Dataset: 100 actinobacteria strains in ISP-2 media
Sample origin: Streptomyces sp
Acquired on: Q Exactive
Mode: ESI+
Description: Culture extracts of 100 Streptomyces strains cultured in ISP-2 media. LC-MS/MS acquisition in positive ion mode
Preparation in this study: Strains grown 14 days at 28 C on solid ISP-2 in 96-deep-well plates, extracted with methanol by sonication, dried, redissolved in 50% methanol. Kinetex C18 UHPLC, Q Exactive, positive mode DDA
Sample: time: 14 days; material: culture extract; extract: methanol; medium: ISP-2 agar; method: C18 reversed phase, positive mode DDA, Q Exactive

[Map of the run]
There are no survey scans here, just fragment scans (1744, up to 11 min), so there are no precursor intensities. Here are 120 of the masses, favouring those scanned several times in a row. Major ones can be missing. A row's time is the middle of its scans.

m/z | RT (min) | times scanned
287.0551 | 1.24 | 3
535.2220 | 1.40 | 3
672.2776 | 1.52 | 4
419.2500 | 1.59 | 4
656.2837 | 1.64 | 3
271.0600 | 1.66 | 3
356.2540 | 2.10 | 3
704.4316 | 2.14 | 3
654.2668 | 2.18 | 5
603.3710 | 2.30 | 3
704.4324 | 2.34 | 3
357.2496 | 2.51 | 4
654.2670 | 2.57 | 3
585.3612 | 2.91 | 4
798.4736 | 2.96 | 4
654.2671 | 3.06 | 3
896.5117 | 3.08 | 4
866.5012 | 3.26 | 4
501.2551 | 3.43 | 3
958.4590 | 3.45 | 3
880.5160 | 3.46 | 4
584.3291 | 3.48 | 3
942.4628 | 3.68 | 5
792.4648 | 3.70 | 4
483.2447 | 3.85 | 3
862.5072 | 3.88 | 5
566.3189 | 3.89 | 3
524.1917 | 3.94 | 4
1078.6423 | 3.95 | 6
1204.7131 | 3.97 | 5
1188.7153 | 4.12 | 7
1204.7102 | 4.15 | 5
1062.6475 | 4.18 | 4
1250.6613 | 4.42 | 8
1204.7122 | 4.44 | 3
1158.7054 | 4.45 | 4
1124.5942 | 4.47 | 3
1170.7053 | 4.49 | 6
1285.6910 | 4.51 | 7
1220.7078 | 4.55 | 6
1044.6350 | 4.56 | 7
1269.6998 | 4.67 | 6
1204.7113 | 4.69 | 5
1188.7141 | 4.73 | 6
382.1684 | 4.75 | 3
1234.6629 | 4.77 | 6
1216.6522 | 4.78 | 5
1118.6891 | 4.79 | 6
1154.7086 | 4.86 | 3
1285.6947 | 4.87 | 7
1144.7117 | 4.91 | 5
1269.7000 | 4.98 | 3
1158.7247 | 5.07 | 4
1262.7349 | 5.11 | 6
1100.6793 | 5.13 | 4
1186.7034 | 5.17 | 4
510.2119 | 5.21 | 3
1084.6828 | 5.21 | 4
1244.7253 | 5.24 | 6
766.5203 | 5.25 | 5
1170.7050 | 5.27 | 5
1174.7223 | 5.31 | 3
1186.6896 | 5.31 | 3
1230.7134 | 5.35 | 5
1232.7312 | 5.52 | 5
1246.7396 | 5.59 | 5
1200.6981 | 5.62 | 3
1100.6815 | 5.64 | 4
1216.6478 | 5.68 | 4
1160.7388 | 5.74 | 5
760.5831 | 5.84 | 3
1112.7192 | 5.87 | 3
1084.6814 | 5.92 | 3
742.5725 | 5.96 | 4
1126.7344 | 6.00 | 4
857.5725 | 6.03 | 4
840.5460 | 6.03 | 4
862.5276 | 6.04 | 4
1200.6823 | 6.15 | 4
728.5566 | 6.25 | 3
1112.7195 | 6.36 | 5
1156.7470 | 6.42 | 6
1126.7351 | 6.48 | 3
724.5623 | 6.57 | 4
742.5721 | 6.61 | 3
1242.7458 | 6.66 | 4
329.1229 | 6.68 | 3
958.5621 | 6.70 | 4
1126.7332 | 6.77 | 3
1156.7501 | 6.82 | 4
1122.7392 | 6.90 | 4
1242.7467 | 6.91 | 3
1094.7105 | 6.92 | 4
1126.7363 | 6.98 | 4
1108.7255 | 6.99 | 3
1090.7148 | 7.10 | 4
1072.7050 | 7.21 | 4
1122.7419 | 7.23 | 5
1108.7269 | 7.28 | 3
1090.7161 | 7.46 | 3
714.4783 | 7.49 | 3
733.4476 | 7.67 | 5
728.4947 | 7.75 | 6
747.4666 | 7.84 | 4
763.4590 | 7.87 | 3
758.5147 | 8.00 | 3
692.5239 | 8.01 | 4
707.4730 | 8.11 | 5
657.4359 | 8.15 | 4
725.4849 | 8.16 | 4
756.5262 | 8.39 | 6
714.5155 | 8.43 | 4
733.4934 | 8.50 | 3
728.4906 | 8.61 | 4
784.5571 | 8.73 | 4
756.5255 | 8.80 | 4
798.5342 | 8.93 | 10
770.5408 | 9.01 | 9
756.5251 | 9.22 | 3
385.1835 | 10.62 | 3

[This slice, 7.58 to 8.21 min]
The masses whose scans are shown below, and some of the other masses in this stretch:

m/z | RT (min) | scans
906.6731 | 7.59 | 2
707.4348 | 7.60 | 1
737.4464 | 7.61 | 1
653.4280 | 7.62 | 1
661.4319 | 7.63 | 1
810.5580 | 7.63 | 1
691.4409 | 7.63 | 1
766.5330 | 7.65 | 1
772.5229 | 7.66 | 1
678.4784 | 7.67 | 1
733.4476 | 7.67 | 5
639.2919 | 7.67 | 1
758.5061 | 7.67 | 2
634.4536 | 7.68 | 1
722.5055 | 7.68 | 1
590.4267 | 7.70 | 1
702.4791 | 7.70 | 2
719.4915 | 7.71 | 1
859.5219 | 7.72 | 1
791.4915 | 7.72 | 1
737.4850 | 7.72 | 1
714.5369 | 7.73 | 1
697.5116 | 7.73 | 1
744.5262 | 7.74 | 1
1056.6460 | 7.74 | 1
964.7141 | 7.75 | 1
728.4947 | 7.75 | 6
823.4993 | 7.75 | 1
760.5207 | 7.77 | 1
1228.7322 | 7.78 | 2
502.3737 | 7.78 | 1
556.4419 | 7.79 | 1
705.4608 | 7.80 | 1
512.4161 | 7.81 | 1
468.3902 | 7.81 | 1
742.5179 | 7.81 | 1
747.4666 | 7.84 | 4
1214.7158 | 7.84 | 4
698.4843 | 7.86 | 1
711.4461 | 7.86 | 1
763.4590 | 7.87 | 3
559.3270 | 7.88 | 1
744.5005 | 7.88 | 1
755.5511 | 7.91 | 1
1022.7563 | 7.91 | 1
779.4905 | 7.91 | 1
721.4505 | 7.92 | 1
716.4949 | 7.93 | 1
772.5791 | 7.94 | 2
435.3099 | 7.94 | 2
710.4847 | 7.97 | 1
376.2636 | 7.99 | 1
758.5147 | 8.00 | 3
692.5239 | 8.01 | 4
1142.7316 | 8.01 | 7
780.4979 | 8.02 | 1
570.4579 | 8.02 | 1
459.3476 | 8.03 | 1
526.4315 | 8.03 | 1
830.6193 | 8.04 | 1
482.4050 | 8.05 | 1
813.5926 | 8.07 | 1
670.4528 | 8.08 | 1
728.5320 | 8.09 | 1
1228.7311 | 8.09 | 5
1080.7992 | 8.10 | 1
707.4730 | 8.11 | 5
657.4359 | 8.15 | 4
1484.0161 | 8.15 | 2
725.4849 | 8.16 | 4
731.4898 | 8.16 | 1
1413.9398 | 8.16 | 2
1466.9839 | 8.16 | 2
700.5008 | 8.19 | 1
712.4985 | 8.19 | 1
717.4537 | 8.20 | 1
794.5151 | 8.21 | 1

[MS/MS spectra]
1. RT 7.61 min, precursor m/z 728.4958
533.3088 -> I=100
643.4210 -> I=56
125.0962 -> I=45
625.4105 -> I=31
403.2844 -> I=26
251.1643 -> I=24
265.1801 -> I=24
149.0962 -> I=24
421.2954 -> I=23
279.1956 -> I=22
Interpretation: Likely formula C39H66O11 ([M+NH4]+, ion C39H70NO11+).

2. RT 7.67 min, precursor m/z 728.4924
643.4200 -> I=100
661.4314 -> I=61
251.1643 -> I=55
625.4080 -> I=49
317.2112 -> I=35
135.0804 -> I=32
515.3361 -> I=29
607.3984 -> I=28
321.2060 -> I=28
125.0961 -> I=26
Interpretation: Likely formula C39H66O11 ([M+NH4]+, ion C39H70NO11+).

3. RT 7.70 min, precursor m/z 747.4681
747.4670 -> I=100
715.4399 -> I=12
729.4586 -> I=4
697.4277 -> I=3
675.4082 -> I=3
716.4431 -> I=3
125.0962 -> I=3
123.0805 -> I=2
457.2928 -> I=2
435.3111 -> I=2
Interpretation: Tentatively Nigericin, COC1CC(CC2CCC(C)C(C(C)C(=O)O)O2)OC2(OC(C)(C3CCC(C)(C4OC(C5OC(O)(CO)C(C)CC5C)CC4C)O3)CC2C)C1C or a related isomer (C40H68O11, [M+Na]+). Another ion of the same compound would help confirm this.

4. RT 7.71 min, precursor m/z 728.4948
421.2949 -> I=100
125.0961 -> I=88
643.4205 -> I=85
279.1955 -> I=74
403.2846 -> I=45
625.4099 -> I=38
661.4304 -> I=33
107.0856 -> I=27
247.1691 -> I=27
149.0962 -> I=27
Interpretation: Likely formula C39H66O11 ([M+NH4]+, ion C39H70NO11+).

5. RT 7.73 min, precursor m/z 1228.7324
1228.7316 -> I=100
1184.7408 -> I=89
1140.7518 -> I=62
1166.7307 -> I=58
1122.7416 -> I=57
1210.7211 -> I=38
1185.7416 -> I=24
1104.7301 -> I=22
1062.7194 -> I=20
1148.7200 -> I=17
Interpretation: Fragment formulas: 1184.7408 C61H106N3O19+, 1140.7518 C60H106N3O17+. Likely formula C62H105N3O21 ([M+H]+, ion C62H106N3O21+).
Ranked candidates for C62H105N3O21 [M+H]+: 19-O-malonylniphimycin, CNC(=N)NCCCC=CCCCC(C)CC(C)C1OC(=O)C(C)C(O)C=CC(C)C(O)CC(O)C(C)C(O)CCC(C)C(O)CC2(O)OC(CC(OC(=O)CC(=O)O)CC(O)CC(O)C(C)C(O)C=CC=CC1C)CC(OC(=O)CC(=O)O)C2O (0.16); Niphimycin D, CN=C(N)NCCCC=CCCCC(C)CC(C)C1OC(=O)C(C)C(O)C=CC(C)C(O)CC(O)C(C)C(O)CCC(C)C(O)CC2(O)OC(CC(O)CC(OC(=O)CC(=O)O)CC(O)C(C)C(O)C=CC=CC1C)CC(OC(=O)CC(=O)O)C2O (0.09); Niphimycin E, CNC(=N)NCCCC=CCCCC(C)CC(C)C1OC(=O)C(C)C(O)C=CC(C)C(O)CC(O)C(C)C(O)CCC(C)C(OC(=O)CC(=O)O)CC2(O)OC(CC(OC(=O)CC(=O)O)CC(O)CC(O)C(C)C(O)C=CC=CC1C)CC(O)C2O (0.04); CNC(=N)NCCCC=CCCCC(C)CC(C)C1OC(=O)C(C)C(O)C=CC(C)C(O)CC(O)C(C)C(O)CCC(C)C(O)CC2(O)OC(CC(OC(=O)CC(=O)O)CC(O)CC(O)C(C)C(O)C=CC=CC1C)CC(O)C2OC(=O)CC(=O)O (0.03); something else (0.68)

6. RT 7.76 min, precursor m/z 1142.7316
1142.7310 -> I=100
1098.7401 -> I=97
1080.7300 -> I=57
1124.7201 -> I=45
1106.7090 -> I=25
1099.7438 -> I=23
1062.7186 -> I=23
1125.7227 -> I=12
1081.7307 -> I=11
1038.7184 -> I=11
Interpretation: Tentatively Niphimycin, CNC(=N)NCCCC=CCCCC(C)CC(C)C1OC(=O)C(C)C(O)C=CC(C)C(O)CC(O)C(C)C(O)CCC(C)C(O)CC2(O)OC(CC(OC(=O)CC(=O)O)CC(O)CC(O)C(C)C(O)C=CC=CC1C)CC(O)C2O or a related isomer (C59H103N3O18, [M+H]+).
Ranked candidates for C59H103N3O18 [M+H]+: Niphimycin, CNC(=N)NCCCC=CCCCC(C)CC(C)C1OC(=O)C(C)C(O)C=CC(C)C(O)CC(O)C(C)C(O)CCC(C)C(O)CC2(O)OC(CC(OC(=O)CC(=O)O)CC(O)CC(O)C(C)C(O)C=CC=CC1C)CC(O)C2O (0.25); Scopafungin, CC(CCCC=CCCCN(C)C(=N)N)CC(C)C1OC(=O)C(C)C(O)C=CC(C)C(O)C(C)C(O)C(C)C(O)CCCC(O)CC2(O)OC(CC(OC(=O)CC(=O)O)CC(O)CC(O)C(C)C(O)C=CC=CC1C)CC(O)C2O (0.21); niphimycin C, CN=C(N)NCCCC=CCCCC(C)CC(C)C1OC(=O)C(C)C(O)C=CC(C)C(O)CC(O)C(C)C(O)CCC(C)C(O)CC2(O)OC(CC(O)CC(OC(=O)CC(=O)O)CC(O)C(C)C(O)C=CC=CC1C)CC(O)C2O (0.11); something else (0.43)

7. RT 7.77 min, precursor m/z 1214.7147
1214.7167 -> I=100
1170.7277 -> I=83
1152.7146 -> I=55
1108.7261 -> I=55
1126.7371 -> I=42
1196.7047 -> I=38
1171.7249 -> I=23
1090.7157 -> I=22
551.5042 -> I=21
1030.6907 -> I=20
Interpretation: Fragment formulas: 1170.7277 C60H104N3O19+, 1152.7146 C60H102N3O18+, 1108.7261 C59H102N3O16+. Tentatively Malonylniphimycin, CNC(=N)NCCCC=CCCCC(C)CC(C)C1OC(=O)C(C)C(O)C=CC(C)C(O)CC(O)C(C)C(O)CCC(C)C(O)CC2(O)OC(CC(OC(=O)CC(=O)O)CC(O)CC(O)CC(O)C=CC=CC1C)CC(OC(=O)CC(=O)O)C2O or a related isomer (C61H103N3O21, [M+H]+).
Ranked candidates for C61H103N3O21 [M+H]+: Malonylniphimycin, CNC(=N)NCCCC=CCCCC(C)CC(C)C1OC(=O)C(C)C(O)C=CC(C)C(O)CC(O)C(C)C(O)CCC(C)C(O)CC2(O)OC(CC(OC(=O)CC(=O)O)CC(O)CC(O)CC(O)C=CC=CC1C)CC(OC(=O)CC(=O)O)C2O (0.18); something else (0.82)

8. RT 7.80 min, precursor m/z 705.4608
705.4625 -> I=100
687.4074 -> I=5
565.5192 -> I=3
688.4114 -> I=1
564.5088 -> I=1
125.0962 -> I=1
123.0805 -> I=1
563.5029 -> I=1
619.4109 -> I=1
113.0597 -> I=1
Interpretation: Small ions: 125.0962 C8H13O+, 123.0805 C8H11O+, 113.0597 C6H9O2+.

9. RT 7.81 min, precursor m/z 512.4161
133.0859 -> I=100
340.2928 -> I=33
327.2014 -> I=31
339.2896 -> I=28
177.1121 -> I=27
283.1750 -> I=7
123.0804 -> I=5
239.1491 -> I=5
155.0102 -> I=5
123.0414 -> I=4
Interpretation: Likely formula C26H54O8 ([M+NH4]+, ion C26H58NO8+).
Ranked candidates for C26H54O8 [M+NH4]+: Dodecylheptaglycol, CCCCCCCCCCCCOCCOCCOCCOCCOCCOCCOCCO (0.38); CCCCCCCCCCC(C)OCCOCCOCCOCCOCCOCCOCCO (in silico) (0.04); CCCCCCCC(CCCC)OCCOCCOCCOCCOCCOCCOCCO (0.04); something else (0.54)

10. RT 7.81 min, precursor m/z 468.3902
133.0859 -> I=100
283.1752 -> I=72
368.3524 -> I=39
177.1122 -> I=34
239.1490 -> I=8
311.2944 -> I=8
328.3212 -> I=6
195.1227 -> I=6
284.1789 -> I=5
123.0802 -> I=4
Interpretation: Fragments: 368.3524 C23H46NO2+, 283.1752 C12H27O7+, 239.1490 C10H23O6+, 195.1227 C8H19O5+, 123.0802 C8H11O+. The ion is C24H54NO7+.

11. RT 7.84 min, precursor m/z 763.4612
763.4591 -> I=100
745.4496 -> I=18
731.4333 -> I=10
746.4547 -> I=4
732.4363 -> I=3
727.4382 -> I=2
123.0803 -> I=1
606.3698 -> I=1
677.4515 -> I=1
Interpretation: Likely formula C40H68O12 ([M+Na]+, ion C40H68NaO12+).

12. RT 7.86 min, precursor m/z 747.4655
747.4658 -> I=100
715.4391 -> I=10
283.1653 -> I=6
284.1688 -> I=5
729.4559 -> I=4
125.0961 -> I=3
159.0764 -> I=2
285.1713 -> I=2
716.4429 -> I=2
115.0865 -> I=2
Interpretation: The ion is C40H68NaO11+. A better scan would help confirm this.

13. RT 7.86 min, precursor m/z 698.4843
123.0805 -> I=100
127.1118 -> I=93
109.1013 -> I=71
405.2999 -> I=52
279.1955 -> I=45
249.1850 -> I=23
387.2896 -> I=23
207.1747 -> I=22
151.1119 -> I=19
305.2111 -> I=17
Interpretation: Candidate ion formulas, none certain: C38H68NO10+, score 0.82. Small ions: 151.1119 C10H15O+, 127.1118 C8H15O+, 123.0805 C8H11O+, 109.1013 C8H13+.

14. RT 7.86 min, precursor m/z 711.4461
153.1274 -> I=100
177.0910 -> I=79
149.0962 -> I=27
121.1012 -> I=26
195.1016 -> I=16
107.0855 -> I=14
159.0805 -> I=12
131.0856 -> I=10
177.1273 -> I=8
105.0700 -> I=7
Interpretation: Assigned product ions: 177.0910 C11H13O2+, 153.1274 C10H17O+, 149.0962 C10H13O+, 121.1012 C9H13+. Tentatively CCC(C=CC(=O)C(C)C(O)C(C)C1OC(=O)C=CC=CC(C)C(C(C)C(O)C(C)C(=O)C=CC(CC)C(C)O)OC(=O)C=CC=CC1C)C(C)O or a related isomer (C42H64O10, [M+H-H2O]+).
Ranked candidates for C42H64O10 [M+H-H2O]+: CCC(C=CC(=O)C(C)C(O)C(C)C1OC(=O)C=CC=CC(C)C(C(C)C(O)C(C)C(=O)C=CC(CC)C(C)O)OC(=O)C=CC=CC1C)C(C)O (0.13); something else (0.87)

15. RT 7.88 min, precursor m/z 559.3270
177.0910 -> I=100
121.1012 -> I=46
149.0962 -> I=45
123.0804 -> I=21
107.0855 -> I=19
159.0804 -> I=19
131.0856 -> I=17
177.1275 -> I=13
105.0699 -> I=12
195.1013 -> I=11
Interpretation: Candidate ion formulas, none certain: C32H47O8+, score 0.85. The first would be C32H46O8 as [M+H]+. Small ions: 149.0962 C10H13O+, 131.0856 C10H11+, 123.0804 C8H11O+, 121.1012 C9H13+, 107.0855 C8H11+.

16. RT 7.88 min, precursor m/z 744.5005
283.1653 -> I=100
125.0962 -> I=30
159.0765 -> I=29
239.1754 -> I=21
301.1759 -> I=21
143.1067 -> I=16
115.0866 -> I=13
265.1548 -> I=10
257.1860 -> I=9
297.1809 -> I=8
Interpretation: Small ions: 159.0765 C6H11N2O3+, 143.1067 C8H15O2+, 125.0962 C8H13O+, 115.0866 C5H11N2O+.

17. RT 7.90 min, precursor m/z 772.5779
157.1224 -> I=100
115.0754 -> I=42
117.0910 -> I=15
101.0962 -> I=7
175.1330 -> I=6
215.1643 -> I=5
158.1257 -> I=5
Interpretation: Fragments: 157.1224 C9H17O2+, 115.0754 C6H11O2+. Best ion formula, uncertain: C39H82NO13+.
Ranked candidates for C39H78O13 [M+NH4]+: C=CCOCC(C)OCC(C)OCC(C)OCC(C)OCC(C)OCC(C)OCC(C)OCC(C)OCC(C)OCC(C)OCC(C)OCC(C)O (in silico) (0.09); C=CCOC(C)COC(C)COC(C)COC(C)COC(C)COC(C)COC(C)COC(C)COC(C)COC(C)COC(C)COC(C)CO (in silico) (0.04); something else (0.87)

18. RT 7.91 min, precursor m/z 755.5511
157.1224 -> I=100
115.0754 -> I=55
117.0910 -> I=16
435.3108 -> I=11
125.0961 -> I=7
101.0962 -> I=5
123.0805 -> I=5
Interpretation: Best ion formula, uncertain: C39H79O13+.
Ranked candidates: C=CCOC(C)COC(C)COC(C)COC(C)COC(C)COC(C)COC(C)COC(C)COC(C)COC(C)COC(C)COC(C)CO as [M+H]+ (in silico) (0.07); C=CCOCC(C)OCC(C)OCC(C)OCC(C)OCC(C)OCC(C)OCC(C)OCC(C)OCC(C)OCC(C)OCC(C)OCC(C)O as [M+H]+ (in silico) (0.06); CC(O)COC(C)COC(C)COC(C)COC(C)COC(C)COC(C)COC(C)COC(C)COC(C)COC(C)COC(C)COC(C)CO as [M+H-H2O]+ (0.04); something else (0.83)

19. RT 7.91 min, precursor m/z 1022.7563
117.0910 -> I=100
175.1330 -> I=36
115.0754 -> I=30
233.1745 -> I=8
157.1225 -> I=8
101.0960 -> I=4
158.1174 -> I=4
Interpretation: Assigned ions: 175.1330 C9H19O3+, 117.0910 C6H13O2+, 115.0754 C6H11O2+. [M+NH4]+ of C51H104O18; best candidate, uncertain: CC(O)COC(C)COC(C)COC(C)COC(C)COC(C)COC(C)COC(C)COC(C)COC(C)COC(C)COC(C)COC(C)COC(C)COC(C)COC(C)COC(C)CO.
Ranked candidates for C51H104O18 [M+NH4]+: CC(O)COC(C)COC(C)COC(C)COC(C)COC(C)COC(C)COC(C)COC(C)COC(C)COC(C)COC(C)COC(C)COC(C)COC(C)COC(C)COC(C)CO (0.58); something else (0.42)

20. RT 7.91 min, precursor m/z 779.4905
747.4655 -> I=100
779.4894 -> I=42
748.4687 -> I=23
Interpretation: Best ion formula, uncertain: C41H72NaO12+.

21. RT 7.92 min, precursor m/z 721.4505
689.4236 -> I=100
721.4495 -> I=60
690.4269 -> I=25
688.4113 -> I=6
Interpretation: Best ion formula, uncertain: C38H66NaO11+.

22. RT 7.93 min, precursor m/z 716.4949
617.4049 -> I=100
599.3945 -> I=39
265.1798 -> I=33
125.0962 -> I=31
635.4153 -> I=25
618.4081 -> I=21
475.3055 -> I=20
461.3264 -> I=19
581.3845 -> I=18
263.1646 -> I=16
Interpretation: Best ion formula, uncertain: C38H70NO11+.
Ranked candidates for C38H66O11 [M+NH4]+: CCC1(C2OC(C3OC(CO)(OC)C(C)CC3C)CC2C)CCC(C2(C)CCC3(CC(O)C(C)C(C(C)C(OC)C(C)C(=O)OC)O3)O2)O1 (0.07); CCOC1(CO)OC(C2CC(C)C(C3(CC)CCC(C4(C)CCC5(CC(O)C(C)C(C(C)C(OC)C(C)C(=O)O)O5)O4)O3)O2)C(C)CC1C (0.04); something else (0.89)

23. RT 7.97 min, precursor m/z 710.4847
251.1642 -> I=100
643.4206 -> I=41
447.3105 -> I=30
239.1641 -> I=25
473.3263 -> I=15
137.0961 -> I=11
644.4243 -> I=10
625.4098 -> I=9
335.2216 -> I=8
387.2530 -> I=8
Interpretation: Tentatively COC1CC(CC2CCC(C)C(C(C)C(=O)O)O2)OC2(OC(C)(C3CCC(C)(C4OC(C5OC(=O)C(C)CC5C)CC4C)O3)CC2C)C1C or a related isomer (C39H64O10, [M+NH4]+).
Ranked candidates for C39H64O10 [M+NH4]+: COC1CC(CC2CCC(C)C(C(C)C(=O)O)O2)OC2(OC(C)(C3CCC(C)(C4OC(C5OC(=O)C(C)CC5C)CC4C)O3)CC2C)C1C (0.19); something else (0.81)

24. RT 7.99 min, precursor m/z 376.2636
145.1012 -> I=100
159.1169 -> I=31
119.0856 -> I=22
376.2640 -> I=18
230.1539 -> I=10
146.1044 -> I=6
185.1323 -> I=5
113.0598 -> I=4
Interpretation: Likely formula C26H33NO ([M+H]+, ion C26H34NO+). A better scan would help confirm this.
Ranked candidates for C26H33NO [M+H]+: CCCCCC=CCC=CCCCc1c(C)c(O)cc2c1[nH]c1ccccc12 (in silico) (0.11); something else (0.89)

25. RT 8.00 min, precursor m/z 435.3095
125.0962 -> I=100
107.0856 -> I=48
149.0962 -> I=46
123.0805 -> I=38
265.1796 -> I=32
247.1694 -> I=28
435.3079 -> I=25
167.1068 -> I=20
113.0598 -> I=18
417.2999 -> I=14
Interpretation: The ion is C26H43O5+.

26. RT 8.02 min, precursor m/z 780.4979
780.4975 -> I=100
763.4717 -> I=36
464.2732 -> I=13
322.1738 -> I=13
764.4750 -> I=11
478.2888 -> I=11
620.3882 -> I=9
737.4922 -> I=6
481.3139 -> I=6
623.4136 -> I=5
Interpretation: Precursor loses NH3 to 763.4717, HNCO to 737.4922.

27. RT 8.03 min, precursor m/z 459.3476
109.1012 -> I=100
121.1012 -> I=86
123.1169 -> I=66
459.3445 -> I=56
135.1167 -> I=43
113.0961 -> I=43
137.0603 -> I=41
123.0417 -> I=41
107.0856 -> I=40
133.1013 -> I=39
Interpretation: Fragment formulas: 135.1167 C10H15+, 123.1169 C9H15+, 121.1012 C9H13+, 109.1012 C8H13+. The ion is C29H47O4+.

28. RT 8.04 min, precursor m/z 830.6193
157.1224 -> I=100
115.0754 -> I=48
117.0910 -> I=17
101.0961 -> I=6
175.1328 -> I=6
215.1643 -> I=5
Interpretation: Best ion formula, uncertain: C42H88NO14+.
Ranked candidates for C42H84O14 [M+NH4]+: C=CCOC(C)COC(C)COC(C)COC(C)COC(C)COC(C)COC(C)COC(C)COC(C)COC(C)COC(C)COC(C)COC(C)CO (in silico) (0.06); C=CCOCC(C)OCC(C)OCC(C)OCC(C)OCC(C)OCC(C)OCC(C)OCC(C)OCC(C)OCC(C)OCC(C)OCC(C)OCC(C)O (in silico) (0.06); something else (0.88)

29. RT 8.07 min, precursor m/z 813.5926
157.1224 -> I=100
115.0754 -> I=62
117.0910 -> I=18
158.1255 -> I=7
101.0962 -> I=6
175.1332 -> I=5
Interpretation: Small ions: 157.1224 C9H17O2+, 117.0910 C6H13O2+, 115.0754 C6H11O2+, 101.0962 C6H13O+.

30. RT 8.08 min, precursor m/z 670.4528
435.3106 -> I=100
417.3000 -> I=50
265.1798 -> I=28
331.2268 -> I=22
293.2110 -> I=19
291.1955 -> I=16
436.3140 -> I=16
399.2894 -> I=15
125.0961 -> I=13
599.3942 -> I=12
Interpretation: Assigned ions: 435.3106 C26H43O5+, 417.3000 C26H41O4+, 331.2268 C21H31O3+, 265.1798 C16H25O3+. Likely formula C36H60O10 ([M+NH4]+, ion C36H64NO10+).

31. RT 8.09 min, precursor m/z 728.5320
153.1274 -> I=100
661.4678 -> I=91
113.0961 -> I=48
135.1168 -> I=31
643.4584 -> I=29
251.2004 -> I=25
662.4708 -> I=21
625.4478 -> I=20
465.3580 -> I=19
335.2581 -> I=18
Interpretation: Candidate ion formulas, none certain: C40H74NO10+, score 0.39. Small ions: 153.1274 C10H17O+, 135.1168 C10H15+, 113.0961 C7H13O+.

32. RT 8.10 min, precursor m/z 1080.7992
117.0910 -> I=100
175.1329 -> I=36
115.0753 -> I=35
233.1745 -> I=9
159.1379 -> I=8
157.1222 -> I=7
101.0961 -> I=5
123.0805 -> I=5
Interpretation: Fragment formulas: 233.1745 C12H25O4+, 175.1329 C9H19O3+, 159.1379 C9H19O2+, 157.1222 C9H17O2+, 117.0910 C6H13O2+, 115.0753 C6H11O2+. [M+NH4]+ of C54H110O19; best candidate, uncertain: CC(O)COC(C)COC(C)COC(C)COC(C)COC(C)COC(C)COC(C)COC(C)COC(C)COC(C)COC(C)COC(C)COC(C)COC(C)COC(C)COC(C)COC(C)CO.
Ranked candidates for C54H110O19 [M+NH4]+: CC(O)COC(C)COC(C)COC(C)COC(C)COC(C)COC(C)COC(C)COC(C)COC(C)COC(C)COC(C)COC(C)COC(C)COC(C)COC(C)COC(C)COC(C)CO (0.61); something else (0.39)

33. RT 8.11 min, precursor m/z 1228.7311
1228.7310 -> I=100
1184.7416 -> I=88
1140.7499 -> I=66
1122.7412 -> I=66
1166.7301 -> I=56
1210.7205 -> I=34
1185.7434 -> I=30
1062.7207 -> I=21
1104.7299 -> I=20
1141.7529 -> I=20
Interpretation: Assigned ions: 1184.7416 C61H106N3O19+, 1166.7301 C61H104N3O18+, 1140.7499 C60H106N3O17+, 1122.7412 C60H104N3O16+. Likely formula C62H105N3O21 ([M+H]+, ion C62H106N3O21+).
Ranked candidates for C62H105N3O21 [M+H]+: 19-O-malonylniphimycin, CNC(=N)NCCCC=CCCCC(C)CC(C)C1OC(=O)C(C)C(O)C=CC(C)C(O)CC(O)C(C)C(O)CCC(C)C(O)CC2(O)OC(CC(OC(=O)CC(=O)O)CC(O)CC(O)C(C)C(O)C=CC=CC1C)CC(OC(=O)CC(=O)O)C2O (0.16); Niphimycin D, CN=C(N)NCCCC=CCCCC(C)CC(C)C1OC(=O)C(C)C(O)C=CC(C)C(O)CC(O)C(C)C(O)CCC(C)C(O)CC2(O)OC(CC(O)CC(OC(=O)CC(=O)O)CC(O)C(C)C(O)C=CC=CC1C)CC(OC(=O)CC(=O)O)C2O (0.09); Niphimycin E, CNC(=N)NCCCC=CCCCC(C)CC(C)C1OC(=O)C(C)C(O)C=CC(C)C(O)CC(O)C(C)C(O)CCC(C)C(OC(=O)CC(=O)O)CC2(O)OC(CC(OC(=O)CC(=O)O)CC(O)CC(O)C(C)C(O)C=CC=CC1C)CC(O)C2O (0.04); CNC(=N)NCCCC=CCCCC(C)CC(C)C1OC(=O)C(C)C(O)C=CC(C)C(O)CC(O)C(C)C(O)CCC(C)C(O)CC2(O)OC(CC(OC(=O)CC(=O)O)CC(O)CC(O)C(C)C(O)C=CC=CC1C)CC(O)C2OC(=O)CC(=O)O (0.03); something else (0.68)

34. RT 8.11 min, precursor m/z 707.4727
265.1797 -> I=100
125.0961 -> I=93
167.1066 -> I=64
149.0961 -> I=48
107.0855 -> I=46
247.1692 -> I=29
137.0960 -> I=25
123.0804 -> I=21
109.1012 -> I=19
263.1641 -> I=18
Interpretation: Peaks explained: 265.1797 C16H25O3+, 167.1066 C10H15O2+, 149.0961 C10H13O+, 125.0961 C8H13O+. The ion is C40H67O10+.
Ranked candidates: Nigericin, COC1CC(CC2CCC(C)C(C(C)C(=O)O)O2)OC2(OC(C)(C3CCC(C)(C4OC(C5OC(O)(CO)C(C)CC5C)CC4C)O3)CC2C)C1C as [M+H-H2O]+ (0.20); COC1CC(CC2CCC(C)C(C(C)C(=O)O)O2)OC2(OC(C)(C3CCC(C)(C4OC(C5OC(C=O)C(C)CC5C)CC4C)O3)CC2C)C1C as [M+H]+ (0.08); Abierixin, COC1CC(CC(O)CCC(C)C=C(C)C(=O)O)OC2(OC(C)(C3CCC(C)(C4OC(C5OC(O)(CO)C(C)CC5C)CC4C)O3)CC2C)C1C as [M+H-H2O]+ (0.06); something else (0.66)

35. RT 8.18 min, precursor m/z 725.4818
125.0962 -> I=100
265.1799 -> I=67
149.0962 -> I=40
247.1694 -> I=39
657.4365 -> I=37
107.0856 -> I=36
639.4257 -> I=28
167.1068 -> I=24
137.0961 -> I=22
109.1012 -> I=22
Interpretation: Tentatively Nigericin, COC1CC(CC2CCC(C)C(C(C)C(=O)O)O2)OC2(OC(C)(C3CCC(C)(C4OC(C5OC(O)(CO)C(C)CC5C)CC4C)O3)CC2C)C1C or a related isomer (C40H68O11, [M+H]+).
Ranked candidates for C40H68O11 [M+H]+: Nigericin, COC1CC(CC2CCC(C)C(C(C)C(=O)O)O2)OC2(OC(C)(C3CCC(C)(C4OC(C5OC(O)(CO)C(C)CC5C)CC4C)O3)CC2C)C1C (0.19); Abierixin, COC1CC(CC(O)CCC(C)C=C(C)C(=O)O)OC2(OC(C)(C3CCC(C)(C4OC(C5OC(O)(CO)C(C)CC5C)CC4C)O3)CC2C)C1C (0.13); CC1CC(C)C(O)(CO)OC1C1CC(C)C(C2(C)CCC(C3(C)CC(C)C4(OC(CC5CCC(C)C(C(C)C(=O)O)O5)CC(CO)C4C)O3)O2)O1 (0.04); something else (0.64)

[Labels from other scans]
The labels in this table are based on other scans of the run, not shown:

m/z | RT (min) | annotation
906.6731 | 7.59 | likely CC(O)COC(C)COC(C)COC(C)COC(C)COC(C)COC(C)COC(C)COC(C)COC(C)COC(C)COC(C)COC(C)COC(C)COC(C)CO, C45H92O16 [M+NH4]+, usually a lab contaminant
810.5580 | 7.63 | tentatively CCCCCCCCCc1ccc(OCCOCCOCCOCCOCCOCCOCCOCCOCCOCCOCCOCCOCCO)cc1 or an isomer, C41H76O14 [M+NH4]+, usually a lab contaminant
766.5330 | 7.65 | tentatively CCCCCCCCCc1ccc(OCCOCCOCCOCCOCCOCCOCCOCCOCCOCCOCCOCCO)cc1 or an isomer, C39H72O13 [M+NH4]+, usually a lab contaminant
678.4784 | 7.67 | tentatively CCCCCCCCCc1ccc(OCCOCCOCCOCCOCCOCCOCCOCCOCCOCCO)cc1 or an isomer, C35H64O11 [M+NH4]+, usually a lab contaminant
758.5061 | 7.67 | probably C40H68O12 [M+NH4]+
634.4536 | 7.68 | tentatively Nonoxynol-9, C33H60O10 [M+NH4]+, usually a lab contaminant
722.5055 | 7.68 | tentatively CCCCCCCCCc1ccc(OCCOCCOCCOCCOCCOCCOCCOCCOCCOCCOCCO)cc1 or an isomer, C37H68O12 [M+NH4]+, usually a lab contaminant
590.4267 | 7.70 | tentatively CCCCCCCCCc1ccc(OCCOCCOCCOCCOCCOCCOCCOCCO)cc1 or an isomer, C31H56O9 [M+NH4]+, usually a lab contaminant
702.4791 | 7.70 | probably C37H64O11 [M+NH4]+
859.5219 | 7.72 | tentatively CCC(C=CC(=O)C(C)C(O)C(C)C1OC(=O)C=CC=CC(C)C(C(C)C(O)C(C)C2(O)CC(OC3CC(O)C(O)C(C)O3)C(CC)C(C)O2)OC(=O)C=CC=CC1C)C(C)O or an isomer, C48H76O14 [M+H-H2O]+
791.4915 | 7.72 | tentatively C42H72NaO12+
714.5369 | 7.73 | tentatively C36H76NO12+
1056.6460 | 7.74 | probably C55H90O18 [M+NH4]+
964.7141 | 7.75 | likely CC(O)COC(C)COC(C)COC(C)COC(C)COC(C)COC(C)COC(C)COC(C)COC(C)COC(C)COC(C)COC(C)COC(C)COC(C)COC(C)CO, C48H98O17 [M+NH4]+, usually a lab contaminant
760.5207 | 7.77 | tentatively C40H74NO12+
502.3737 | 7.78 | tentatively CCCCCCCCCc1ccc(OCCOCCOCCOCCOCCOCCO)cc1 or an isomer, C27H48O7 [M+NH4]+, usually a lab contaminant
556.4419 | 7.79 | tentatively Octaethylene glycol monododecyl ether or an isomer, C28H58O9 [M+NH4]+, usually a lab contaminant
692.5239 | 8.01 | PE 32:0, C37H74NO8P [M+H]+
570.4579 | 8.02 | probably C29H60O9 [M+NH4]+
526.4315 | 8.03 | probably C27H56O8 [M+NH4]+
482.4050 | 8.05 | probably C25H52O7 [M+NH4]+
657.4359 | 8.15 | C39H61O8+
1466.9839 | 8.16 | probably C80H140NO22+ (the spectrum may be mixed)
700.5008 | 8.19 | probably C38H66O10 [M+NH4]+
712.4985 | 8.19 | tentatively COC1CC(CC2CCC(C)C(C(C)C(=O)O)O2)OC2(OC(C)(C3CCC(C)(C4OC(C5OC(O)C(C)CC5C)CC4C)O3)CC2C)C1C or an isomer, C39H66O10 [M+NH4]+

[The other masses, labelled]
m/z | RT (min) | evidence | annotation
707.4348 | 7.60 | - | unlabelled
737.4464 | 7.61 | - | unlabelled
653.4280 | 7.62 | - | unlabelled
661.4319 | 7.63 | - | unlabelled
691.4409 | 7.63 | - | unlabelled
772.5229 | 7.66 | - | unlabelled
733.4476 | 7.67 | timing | probably [M+Na]+ of the molecule that gives 728.4947 (C39H66O11)
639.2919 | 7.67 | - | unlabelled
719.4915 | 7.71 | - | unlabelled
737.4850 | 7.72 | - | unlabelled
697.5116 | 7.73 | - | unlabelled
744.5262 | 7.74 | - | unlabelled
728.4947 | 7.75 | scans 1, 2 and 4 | probably C39H66O11 [M+NH4]+
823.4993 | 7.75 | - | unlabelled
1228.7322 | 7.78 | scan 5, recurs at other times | probably C62H105N3O21 [M+H]+ (perhaps background, or a peak's tail)
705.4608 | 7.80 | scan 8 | unlabelled
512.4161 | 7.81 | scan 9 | probably C26H54O8 [M+NH4]+
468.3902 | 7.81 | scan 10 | C24H54NO7+
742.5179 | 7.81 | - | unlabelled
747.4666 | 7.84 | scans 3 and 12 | tentatively Nigericin or an isomer, C40H68O11 [M+Na]+
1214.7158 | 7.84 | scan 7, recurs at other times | tentatively Malonylniphimycin or an isomer, C61H103N3O21 [M+H]+ (perhaps background, or a peak's tail)
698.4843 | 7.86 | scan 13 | unlabelled
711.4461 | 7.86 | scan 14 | tentatively CCC(C=CC(=O)C(C)C(O)C(C)C1OC(=O)C=CC=CC(C)C(C(C)C(O)C(C)C(=O)C=CC(CC)C(C)O)OC(=O)C=CC=CC1C)C(C)O or an isomer, C42H64O10 [M+H-H2O]+
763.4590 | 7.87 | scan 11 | probably C40H68O12 [M+Na]+
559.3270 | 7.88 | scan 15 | unlabelled
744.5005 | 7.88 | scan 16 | unlabelled
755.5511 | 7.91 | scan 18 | tentatively C39H79O13+
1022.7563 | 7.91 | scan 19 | tentatively CC(O)COC(C)COC(C)COC(C)COC(C)COC(C)COC(C)COC(C)COC(C)COC(C)COC(C)COC(C)COC(C)COC(C)COC(C)COC(C)COC(C)CO, C51H104O18 [M+NH4]+, usually a lab contaminant
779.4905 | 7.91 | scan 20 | tentatively C41H72NaO12+
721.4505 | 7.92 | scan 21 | tentatively C38H66NaO11+
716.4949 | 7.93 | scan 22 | tentatively C38H70NO11+
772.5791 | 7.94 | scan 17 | tentatively C39H82NO13+
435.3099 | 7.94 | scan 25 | C26H43O5+
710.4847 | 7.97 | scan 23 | tentatively COC1CC(CC2CCC(C)C(C(C)C(=O)O)O2)OC2(OC(C)(C3CCC(C)(C4OC(C5OC(=O)C(C)CC5C)CC4C)O3)CC2C)C1C or an isomer, C39H64O10 [M+NH4]+
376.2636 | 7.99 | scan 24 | probably C26H33NO [M+H]+
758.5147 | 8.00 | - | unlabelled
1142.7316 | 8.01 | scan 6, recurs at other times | tentatively Niphimycin or an isomer, C59H103N3O18 [M+H]+ (perhaps background, or a peak's tail)
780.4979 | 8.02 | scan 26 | unlabelled
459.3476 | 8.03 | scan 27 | C29H47O4+
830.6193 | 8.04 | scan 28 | tentatively C42H88NO14+
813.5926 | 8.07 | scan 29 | unlabelled
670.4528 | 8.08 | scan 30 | probably C36H60O10 [M+NH4]+
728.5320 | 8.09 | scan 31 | unlabelled
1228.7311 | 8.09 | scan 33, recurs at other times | probably C62H105N3O21 [M+H]+ (perhaps background, or a peak's tail)
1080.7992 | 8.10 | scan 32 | tentatively CC(O)COC(C)COC(C)COC(C)COC(C)COC(C)COC(C)COC(C)COC(C)COC(C)COC(C)COC(C)COC(C)COC(C)COC(C)COC(C)COC(C)COC(C)CO, C54H110O19 [M+NH4]+, usually a lab contaminant
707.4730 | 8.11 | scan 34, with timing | probably [M+H-H2O]+ of the molecule that gives 725.4849 (tentatively Nigericin or an isomer)
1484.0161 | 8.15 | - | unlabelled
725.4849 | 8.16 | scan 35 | tentatively Nigericin or an isomer, C40H68O11 [M+H]+
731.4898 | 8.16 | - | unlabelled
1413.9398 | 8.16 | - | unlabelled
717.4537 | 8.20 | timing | probably [M+Na]+ of the molecule that gives 712.4985 (C39H66O10)
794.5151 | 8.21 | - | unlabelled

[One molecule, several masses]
- At 7.75 min, 2 masses probably come from one molecule, C39H66O11: 728.4947 [M+NH4]+ and 733.4476 [M+Na]+.
- At 8.16 min, 2 masses probably come from one molecule, tentatively Nigericin or an isomer (C40H68O11): 725.4849 [M+H]+ and 707.4730 [M+H-H2O]+.
- At 8.19 min, 2 masses probably come from one molecule, tentatively COC1CC(CC2CCC(C)C(C(C)C(=O)O)O2)OC2(OC(C)(C3CCC(C)(C4OC(C5OC(O)C(C)CC5C)CC4C)O3)CC2C)C1C or an isomer (C39H66O10): 712.4985 [M+NH4]+ and 717.4537 [M+Na]+.